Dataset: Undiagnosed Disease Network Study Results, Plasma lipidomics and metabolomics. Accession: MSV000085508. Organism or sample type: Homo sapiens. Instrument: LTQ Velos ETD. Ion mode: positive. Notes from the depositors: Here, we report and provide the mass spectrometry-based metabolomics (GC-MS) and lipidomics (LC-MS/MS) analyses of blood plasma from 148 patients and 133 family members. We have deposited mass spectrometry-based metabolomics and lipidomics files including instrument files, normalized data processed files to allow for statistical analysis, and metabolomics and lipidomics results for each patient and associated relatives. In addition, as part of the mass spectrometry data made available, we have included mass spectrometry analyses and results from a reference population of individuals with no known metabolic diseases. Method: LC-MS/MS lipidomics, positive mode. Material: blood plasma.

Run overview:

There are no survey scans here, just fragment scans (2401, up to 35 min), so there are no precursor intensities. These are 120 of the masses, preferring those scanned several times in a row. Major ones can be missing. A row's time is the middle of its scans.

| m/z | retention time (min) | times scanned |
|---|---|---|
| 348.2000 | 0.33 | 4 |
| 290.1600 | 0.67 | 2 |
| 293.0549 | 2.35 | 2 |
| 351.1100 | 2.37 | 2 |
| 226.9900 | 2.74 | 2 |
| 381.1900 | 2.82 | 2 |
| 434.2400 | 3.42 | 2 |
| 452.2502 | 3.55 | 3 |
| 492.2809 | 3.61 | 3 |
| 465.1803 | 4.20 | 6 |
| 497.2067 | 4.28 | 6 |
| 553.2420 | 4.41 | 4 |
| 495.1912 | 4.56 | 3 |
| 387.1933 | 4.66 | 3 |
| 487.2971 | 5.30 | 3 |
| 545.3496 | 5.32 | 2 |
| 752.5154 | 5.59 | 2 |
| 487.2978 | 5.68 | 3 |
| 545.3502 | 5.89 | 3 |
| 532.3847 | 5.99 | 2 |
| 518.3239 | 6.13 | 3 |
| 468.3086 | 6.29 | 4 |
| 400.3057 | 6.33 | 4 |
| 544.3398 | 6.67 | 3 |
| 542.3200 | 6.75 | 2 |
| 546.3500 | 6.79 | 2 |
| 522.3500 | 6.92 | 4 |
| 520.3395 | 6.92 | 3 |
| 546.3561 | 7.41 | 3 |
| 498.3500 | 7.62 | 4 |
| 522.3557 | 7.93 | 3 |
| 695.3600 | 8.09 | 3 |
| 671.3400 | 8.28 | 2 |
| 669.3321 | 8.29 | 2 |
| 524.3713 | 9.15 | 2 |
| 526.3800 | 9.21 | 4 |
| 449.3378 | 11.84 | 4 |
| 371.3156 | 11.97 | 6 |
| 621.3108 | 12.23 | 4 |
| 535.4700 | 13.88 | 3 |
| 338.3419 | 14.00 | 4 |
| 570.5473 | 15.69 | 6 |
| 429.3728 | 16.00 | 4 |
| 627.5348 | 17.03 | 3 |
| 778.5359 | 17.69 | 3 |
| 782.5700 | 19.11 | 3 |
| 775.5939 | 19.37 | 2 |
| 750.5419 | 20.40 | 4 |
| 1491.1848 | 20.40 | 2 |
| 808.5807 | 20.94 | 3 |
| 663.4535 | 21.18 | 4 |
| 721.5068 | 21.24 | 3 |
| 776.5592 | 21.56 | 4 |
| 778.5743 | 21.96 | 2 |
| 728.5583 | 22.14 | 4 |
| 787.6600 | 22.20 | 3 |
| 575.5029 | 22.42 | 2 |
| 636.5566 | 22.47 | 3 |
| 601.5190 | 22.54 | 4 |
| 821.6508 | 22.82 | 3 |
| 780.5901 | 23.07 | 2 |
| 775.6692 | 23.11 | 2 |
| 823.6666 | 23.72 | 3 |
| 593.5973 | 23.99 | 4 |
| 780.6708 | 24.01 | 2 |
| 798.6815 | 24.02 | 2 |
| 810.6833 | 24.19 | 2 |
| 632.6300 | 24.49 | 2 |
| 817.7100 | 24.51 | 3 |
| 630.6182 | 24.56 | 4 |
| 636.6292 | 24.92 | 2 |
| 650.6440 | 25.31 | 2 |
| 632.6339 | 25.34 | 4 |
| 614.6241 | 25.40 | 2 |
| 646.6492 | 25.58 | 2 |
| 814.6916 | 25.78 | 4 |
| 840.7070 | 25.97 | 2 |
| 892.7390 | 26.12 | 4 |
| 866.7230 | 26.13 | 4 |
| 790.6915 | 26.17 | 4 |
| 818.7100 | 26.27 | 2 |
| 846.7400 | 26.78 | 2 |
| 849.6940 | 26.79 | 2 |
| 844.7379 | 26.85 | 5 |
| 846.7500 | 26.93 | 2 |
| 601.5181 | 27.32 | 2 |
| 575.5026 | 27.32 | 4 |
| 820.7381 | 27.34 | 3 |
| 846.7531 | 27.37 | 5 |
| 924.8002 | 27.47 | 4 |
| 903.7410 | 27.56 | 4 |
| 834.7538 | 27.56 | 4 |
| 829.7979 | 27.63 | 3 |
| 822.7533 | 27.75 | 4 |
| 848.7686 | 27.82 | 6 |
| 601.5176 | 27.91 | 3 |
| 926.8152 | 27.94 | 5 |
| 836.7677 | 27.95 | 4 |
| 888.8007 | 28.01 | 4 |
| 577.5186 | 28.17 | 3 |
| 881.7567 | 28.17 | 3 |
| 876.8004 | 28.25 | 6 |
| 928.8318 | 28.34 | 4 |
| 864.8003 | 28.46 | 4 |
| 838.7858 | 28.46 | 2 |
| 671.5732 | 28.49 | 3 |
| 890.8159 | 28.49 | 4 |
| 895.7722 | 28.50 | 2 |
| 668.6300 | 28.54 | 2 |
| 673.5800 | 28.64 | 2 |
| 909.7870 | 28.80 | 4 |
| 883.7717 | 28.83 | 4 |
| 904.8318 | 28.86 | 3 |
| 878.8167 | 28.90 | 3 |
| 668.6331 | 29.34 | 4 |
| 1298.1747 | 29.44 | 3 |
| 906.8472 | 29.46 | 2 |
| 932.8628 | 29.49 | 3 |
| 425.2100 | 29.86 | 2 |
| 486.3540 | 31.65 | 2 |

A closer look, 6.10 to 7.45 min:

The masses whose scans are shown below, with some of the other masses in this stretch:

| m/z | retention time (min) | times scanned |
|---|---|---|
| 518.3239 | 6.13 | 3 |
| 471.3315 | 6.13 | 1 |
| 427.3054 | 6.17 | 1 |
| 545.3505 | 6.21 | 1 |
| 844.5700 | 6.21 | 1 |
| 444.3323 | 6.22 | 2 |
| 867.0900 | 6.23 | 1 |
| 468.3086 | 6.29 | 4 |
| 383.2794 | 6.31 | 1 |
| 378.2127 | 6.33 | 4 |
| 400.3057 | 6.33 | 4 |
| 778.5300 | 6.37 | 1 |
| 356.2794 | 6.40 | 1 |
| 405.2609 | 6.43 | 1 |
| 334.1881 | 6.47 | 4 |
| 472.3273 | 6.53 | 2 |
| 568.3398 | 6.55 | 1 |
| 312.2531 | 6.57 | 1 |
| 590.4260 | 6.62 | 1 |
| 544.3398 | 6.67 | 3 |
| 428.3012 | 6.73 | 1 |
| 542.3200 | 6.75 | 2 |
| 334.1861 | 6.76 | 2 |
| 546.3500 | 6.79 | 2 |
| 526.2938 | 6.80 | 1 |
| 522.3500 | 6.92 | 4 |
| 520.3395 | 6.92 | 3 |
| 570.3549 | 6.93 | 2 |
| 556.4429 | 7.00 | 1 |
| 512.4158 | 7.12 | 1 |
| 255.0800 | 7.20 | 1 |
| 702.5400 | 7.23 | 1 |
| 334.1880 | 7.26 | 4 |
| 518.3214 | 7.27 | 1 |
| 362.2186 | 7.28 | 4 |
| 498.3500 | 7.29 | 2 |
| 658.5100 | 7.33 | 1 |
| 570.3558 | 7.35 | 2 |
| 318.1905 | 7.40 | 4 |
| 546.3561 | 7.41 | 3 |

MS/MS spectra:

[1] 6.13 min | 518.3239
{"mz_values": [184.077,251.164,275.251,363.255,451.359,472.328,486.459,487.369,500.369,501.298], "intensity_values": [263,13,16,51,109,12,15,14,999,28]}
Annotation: Composition C26H49NO7P+; not identified further. This scan alone may not settle the call. Much of the strong signal is not assigned to this ion.

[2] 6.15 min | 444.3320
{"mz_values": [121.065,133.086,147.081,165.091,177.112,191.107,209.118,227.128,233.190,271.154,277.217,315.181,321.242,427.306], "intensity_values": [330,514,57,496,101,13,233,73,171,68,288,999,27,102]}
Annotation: Likely CC(C)(C)CC(C)(C)c1ccc(OCCOCCOCCOCCOCCO)cc1 (C24H42O6, [M+NH4]+). Class: Benzene and substituted derivatives.
Candidates for C24H42O6 [M+NH4]+, with the chance of each: CC(C)(C)CC(C)(C)c1ccc(OCCOCCOCCOCCOCCO)cc1 71%; CCCCCC(C)(C)c1ccc(OCCOCCOCCOCCOCCO)cc1 4%; other 25%
Assigned peaks: 121.065: C8H9O+; 147.081: C10H11O+; 165.091: C10H13O2+; 209.118: C12H17O3+; 227.128: C12H19O4+; 233.190: C16H25O+ from *CCOc1ccc(C(C)(C)CC(C)(C)C)cc1; 271.154: C14H23O5+; 315.181: C16H27O6+ from *c1ccc(OCCOCCOCCOCCOCCO)cc1; 427.306: C24H43O6+ (NH3 lost)

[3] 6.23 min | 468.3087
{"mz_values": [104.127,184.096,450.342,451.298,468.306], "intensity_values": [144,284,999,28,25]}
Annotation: Composition C22H47NO7P+; not identified further. This scan alone may not settle the call. Much of the strong signal is not assigned to this ion.

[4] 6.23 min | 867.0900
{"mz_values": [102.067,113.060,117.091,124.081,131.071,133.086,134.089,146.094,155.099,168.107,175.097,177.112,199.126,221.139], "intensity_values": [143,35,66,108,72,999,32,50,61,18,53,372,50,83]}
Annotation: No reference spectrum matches. Formula: undetermined. By mass alone: 133.086 C6H13O3+, 131.071 C6H11O3+, 117.091 C6H13O2+.

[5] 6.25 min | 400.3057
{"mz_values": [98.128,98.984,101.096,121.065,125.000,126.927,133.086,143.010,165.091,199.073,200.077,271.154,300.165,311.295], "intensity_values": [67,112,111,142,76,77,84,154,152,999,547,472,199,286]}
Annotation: Composition C22H42NO5+; not identified further. Much of the strong signal is not assigned to this ion.

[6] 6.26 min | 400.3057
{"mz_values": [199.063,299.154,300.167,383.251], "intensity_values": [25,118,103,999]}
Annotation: Ion formula probably C22H42NO5+. This scan alone may not settle the call. Much of the strong signal is not assigned to this ion.

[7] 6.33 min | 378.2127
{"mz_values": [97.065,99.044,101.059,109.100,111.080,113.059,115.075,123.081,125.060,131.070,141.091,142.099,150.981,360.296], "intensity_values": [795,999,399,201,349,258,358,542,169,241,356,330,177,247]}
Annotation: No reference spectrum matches. Tentative formulas, best first: C17H32NO8+, score 0.47. By mass alone: 125.060 C7H9O2+, 123.081 C8H11O+, 115.075 C6H11O2+, 111.080 C7H11O+.

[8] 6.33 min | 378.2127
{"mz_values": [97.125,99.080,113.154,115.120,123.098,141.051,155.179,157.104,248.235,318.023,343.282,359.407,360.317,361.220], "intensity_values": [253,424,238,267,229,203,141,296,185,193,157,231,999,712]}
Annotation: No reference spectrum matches. Formula: undetermined. By mass alone: 155.179 C11H23+.

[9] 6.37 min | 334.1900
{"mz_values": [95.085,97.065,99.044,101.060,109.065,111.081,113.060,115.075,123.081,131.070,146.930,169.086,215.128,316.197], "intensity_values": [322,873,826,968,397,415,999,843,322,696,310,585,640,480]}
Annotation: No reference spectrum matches. Formula: undetermined. By mass alone: 131.070 C6H11O3+, 123.081 C8H11O+, 115.075 C6H11O2+, 113.060 C6H9O2+, 111.081 C7H11O+, 109.065 C7H9O+, 101.060 C5H9O2+, 99.044 C5H7O2+, 97.065 C6H9O+, 95.085 C7H11+.

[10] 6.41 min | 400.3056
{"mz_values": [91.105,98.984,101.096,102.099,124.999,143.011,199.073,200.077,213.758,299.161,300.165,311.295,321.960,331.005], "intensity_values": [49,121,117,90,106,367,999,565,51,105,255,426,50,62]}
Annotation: Ion formula probably C22H42NO5+. This scan alone may not settle the call. Much of the strong signal is not assigned to this ion.

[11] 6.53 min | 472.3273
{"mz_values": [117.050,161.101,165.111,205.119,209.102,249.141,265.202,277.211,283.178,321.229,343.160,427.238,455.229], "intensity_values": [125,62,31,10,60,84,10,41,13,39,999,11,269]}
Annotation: Composition C25H46NO7+; not identified further. This scan alone may not settle the call.

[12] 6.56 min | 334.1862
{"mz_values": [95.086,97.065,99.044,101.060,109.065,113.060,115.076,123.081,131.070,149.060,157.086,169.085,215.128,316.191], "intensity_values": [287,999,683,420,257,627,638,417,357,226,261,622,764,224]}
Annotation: Likely formula C15H24O7 ([M+NH4]+, ion C15H28NO7+). This scan alone may not settle the call.
Assigned peaks: 95.086: C7H11+; 97.065: C6H9O+; 99.044: C5H7O2+; 101.060: C5H9O2+; 109.065: C7H9O+; 113.060: C6H9O2+; 115.076: C6H11O2+; 123.081: C8H11O+; 131.070: C6H11O3+; 149.060: C9H9O2+; 157.086: C8H13O3+; 169.085: C9H13O3+; 215.128: C11H19O4+

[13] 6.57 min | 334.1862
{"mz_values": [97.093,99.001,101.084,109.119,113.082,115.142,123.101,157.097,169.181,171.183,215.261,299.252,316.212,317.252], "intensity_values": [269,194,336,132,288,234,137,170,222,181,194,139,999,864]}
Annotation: Composition C15H28NO7+; not identified further. This scan alone may not settle the call.

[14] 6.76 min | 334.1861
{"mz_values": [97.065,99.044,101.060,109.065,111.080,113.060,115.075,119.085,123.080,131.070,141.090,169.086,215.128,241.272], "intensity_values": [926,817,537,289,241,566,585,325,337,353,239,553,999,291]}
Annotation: Likely formula C15H24O7 ([M+NH4]+, ion C15H28NO7+). This scan alone may not settle the call.
Assigned peaks: 97.065: C6H9O+; 99.044: C5H7O2+; 101.060: C5H9O2+; 109.065: C7H9O+; 111.080: C7H11O+; 113.060: C6H9O2+; 115.075: C6H11O2+; 119.085: C9H11+; 123.080: C8H11O+; 131.070: C6H11O3+; 141.090: C8H13O2+; 169.086: C9H13O3+; 215.128: C11H19O4+

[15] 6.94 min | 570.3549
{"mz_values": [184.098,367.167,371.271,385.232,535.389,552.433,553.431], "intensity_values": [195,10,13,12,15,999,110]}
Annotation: Composition C30H53NO7P+; not identified further. This scan alone may not settle the call. Much of the strong signal is not assigned to this ion.

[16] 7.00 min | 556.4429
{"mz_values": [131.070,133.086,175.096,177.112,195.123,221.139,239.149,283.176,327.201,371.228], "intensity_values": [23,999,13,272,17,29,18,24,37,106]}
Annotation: [M+NH4]+ of C28H58O9; a weak lead is Octaethylene glycol monododecyl ether, CCCCCCCCCCCCOCCOCCOCCOCCOCCOCCOCCOCCO or something close to it. Class: Organooxygen compounds.
Assigned peaks: 133.086: C6H13O3+; 177.112: C8H17O4+; 371.228: C16H35O9+

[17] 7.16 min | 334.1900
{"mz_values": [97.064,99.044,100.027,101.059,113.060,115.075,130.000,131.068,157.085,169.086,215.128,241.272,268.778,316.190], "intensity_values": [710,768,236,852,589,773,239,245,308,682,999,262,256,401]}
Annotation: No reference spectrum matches. Formula: undetermined. By mass alone: 115.075 C6H11O2+, 113.060 C6H9O2+.

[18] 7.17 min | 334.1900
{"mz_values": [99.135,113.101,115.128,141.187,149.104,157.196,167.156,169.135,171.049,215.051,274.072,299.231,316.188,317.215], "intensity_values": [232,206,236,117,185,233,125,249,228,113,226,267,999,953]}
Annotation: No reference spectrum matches. Formula: undetermined. By mass alone: 157.196 C11H25+.

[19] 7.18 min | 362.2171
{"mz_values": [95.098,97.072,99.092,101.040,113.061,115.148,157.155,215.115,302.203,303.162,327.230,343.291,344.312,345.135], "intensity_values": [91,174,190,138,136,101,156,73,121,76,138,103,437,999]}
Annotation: Composition C17H32NO7+; not identified further. This scan alone may not settle the call.

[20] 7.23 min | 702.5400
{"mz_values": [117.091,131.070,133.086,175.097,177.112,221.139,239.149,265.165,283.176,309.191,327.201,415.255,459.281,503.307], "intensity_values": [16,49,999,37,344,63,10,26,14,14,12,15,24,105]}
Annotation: Ion formula probably C35H76NO12+.
Candidates for C35H72O12 [M+NH4]+, with the chance of each: CCCCCCCCCCCCCOCCOCCOCCOCCOCCOCCOCCOCCOCCOCCOCCO 23%; CCCCCCCCCCCC(C)OCCOCCOCCOCCOCCOCCOCCOCCOCCOCCOCCO (in silico) 3%; other 74%
Assigned peaks: 131.070: C6H11O3+; 133.086: C6H13O3+; 177.112: C8H17O4+; 221.139: C10H21O5+; 503.307: C22H47O12+

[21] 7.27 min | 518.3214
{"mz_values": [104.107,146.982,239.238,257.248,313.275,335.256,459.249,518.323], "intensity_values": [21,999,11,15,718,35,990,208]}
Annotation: Tentatively the lipid LPC 16:0 (C24H50NO7P, [M+Na]+).
Assigned peaks: 146.982: C2H5NaO4P+; 313.275: C19H37O3+; 459.249: C21H41NaO7P+ (C3H9N lost); 518.323: C24H50NNaO7P+ (precursor)

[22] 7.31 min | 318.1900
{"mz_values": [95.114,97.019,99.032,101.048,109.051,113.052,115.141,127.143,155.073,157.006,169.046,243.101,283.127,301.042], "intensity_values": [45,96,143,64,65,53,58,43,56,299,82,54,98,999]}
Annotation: Composition C15H28NO6+; not identified further. This scan alone may not settle the call. Much of the strong signal is not assigned to this ion.

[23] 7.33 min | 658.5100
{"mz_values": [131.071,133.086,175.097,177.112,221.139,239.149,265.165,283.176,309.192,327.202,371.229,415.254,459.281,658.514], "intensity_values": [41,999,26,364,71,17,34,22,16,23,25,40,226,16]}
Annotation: Likely formula C33H68O11 ([M+NH4]+, ion C33H72NO11+).
Candidates for C33H68O11 [M+NH4]+, with the chance of each: CCCCCCCCCCCC(C)OCCOCCOCCOCCOCCOCCOCCOCCOCCOCCO 13%; C13-Alcohol-10-ethoxylate, CCCCCCCCCCCCCOCCOCCOCCOCCOCCOCCOCCOCCOCCOCCO 11%; other 76%
Assigned peaks: 131.071: C6H11O3+; 133.086: C6H13O3+; 177.112: C8H17O4+; 221.139: C10H21O5+; 415.254: C18H39O10+; 459.281: C20H43O11+; 658.514: C33H72NO11+ (precursor)

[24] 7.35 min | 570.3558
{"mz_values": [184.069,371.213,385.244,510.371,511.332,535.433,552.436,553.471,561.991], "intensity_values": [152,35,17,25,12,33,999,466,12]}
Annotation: Composition C30H53NO7P+; not identified further. This scan alone may not settle the call. Much of the strong signal is not assigned to this ion.

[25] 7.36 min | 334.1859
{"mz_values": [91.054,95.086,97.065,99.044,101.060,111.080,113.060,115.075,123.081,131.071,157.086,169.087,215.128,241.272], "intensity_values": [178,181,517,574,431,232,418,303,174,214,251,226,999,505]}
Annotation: Likely formula C15H24O7 ([M+NH4]+, ion C15H28NO7+). This scan alone may not settle the call.
Assigned peaks: 91.054: C7H7+; 95.086: C7H11+; 97.065: C6H9O+; 99.044: C5H7O2+; 101.060: C5H9O2+; 111.080: C7H11O+; 113.060: C6H9O2+; 115.075: C6H11O2+; 123.081: C8H11O+; 131.071: C6H11O3+; 157.086: C8H13O3+; 169.087: C9H13O3+; 215.128: C11H19O4+

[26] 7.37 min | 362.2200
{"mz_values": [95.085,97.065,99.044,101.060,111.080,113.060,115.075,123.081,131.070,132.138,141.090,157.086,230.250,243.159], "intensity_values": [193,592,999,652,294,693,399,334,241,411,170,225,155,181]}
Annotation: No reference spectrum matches. Formula: undetermined. By mass alone: 157.086 C8H13O3+, 132.138 C7H18NO+, 131.070 C6H11O3+, 115.075 C6H11O2+, 113.060 C6H9O2+, 111.080 C7H11O+, 99.044 C5H7O2+, 97.065 C6H9O+, 95.085 C7H11+.

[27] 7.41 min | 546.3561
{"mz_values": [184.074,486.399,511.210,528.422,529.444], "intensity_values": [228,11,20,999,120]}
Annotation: Ion formula probably C28H53NO7P+. Much of the strong signal is not assigned to this ion.

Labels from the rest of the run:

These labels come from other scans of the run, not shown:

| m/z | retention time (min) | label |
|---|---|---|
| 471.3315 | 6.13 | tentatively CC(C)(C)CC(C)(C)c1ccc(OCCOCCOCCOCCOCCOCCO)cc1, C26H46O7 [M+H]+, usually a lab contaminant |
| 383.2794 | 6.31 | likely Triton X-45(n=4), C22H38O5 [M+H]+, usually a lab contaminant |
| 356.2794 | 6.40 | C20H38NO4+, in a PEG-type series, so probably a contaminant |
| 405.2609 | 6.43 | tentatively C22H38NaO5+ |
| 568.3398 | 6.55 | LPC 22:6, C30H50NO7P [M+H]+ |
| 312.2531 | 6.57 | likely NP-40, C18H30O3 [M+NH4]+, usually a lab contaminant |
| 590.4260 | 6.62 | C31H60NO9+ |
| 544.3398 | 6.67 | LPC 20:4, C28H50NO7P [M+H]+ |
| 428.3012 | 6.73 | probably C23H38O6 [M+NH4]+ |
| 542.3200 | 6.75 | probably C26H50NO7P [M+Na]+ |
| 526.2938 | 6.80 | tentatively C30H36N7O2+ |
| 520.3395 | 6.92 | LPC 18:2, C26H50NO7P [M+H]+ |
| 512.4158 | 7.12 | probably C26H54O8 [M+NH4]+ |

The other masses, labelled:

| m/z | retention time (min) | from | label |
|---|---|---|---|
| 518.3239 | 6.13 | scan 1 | probably C26H49NO7P+ (the spectrum may be mixed) |
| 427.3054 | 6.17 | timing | probably [M+H]+ of the molecule that gives 444.3323 (likely CC(C)(C)CC(C)(C)c1ccc(OCCOCCOCCOCCOCCO)cc1), usually a lab contaminant |
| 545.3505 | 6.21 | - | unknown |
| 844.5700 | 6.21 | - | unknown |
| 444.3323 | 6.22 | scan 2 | likely CC(C)(C)CC(C)(C)c1ccc(OCCOCCOCCOCCOCCO)cc1, C24H42O6 [M+NH4]+, usually a lab contaminant |
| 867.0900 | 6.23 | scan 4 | unknown |
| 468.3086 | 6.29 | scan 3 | probably C22H47NO7P+ (the spectrum may be mixed) |
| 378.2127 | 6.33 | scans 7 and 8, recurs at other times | unknown (perhaps background, or a peak's tail) |
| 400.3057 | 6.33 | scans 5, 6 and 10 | probably C22H42NO5+ (the spectrum may be mixed), in a PEG-type series, so probably a contaminant |
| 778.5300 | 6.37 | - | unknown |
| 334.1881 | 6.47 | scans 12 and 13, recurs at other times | probably C15H24O7 [M+NH4]+ (perhaps background, or a peak's tail) |
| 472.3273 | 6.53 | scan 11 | probably C25H46NO7+ |
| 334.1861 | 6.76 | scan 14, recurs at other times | probably C15H24O7 [M+NH4]+ (perhaps background, or a peak's tail) |
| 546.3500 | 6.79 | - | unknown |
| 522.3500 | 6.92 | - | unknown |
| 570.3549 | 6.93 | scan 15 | probably C30H53NO7P+ (the spectrum may be mixed) |
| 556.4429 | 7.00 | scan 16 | tentatively Octaethylene glycol monododecyl ether or an isomer, C28H58O9 [M+NH4]+, usually a lab contaminant |
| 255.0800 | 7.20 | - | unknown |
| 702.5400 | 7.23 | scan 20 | tentatively C35H76NO12+ |
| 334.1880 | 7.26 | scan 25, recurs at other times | probably C15H24O7 [M+NH4]+ (perhaps background, or a peak's tail) |
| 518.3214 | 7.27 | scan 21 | tentatively LPC 16:0, C24H50NO7P [M+Na]+ |
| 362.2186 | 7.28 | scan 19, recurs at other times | probably C17H32NO7+ (perhaps background, or a peak's tail) |
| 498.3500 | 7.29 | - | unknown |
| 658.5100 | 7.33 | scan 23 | probably C33H68O11 [M+NH4]+ |
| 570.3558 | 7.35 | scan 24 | probably C30H53NO7P+ (the spectrum may be mixed) |
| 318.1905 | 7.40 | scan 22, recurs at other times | probably C15H28NO6+ (the spectrum may be mixed) (perhaps background, or a peak's tail) |
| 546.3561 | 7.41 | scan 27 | tentatively C28H53NO7P+ (the spectrum may be mixed) |

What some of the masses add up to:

- At 6.22 min, 2 masses probably come from one molecule, likely CC(C)(C)CC(C)(C)c1ccc(OCCOCCOCCOCCOCCO)cc1 (C24H42O6), usually a lab contaminant: 444.3323 [M+NH4]+ and 427.3054 [M+H]+.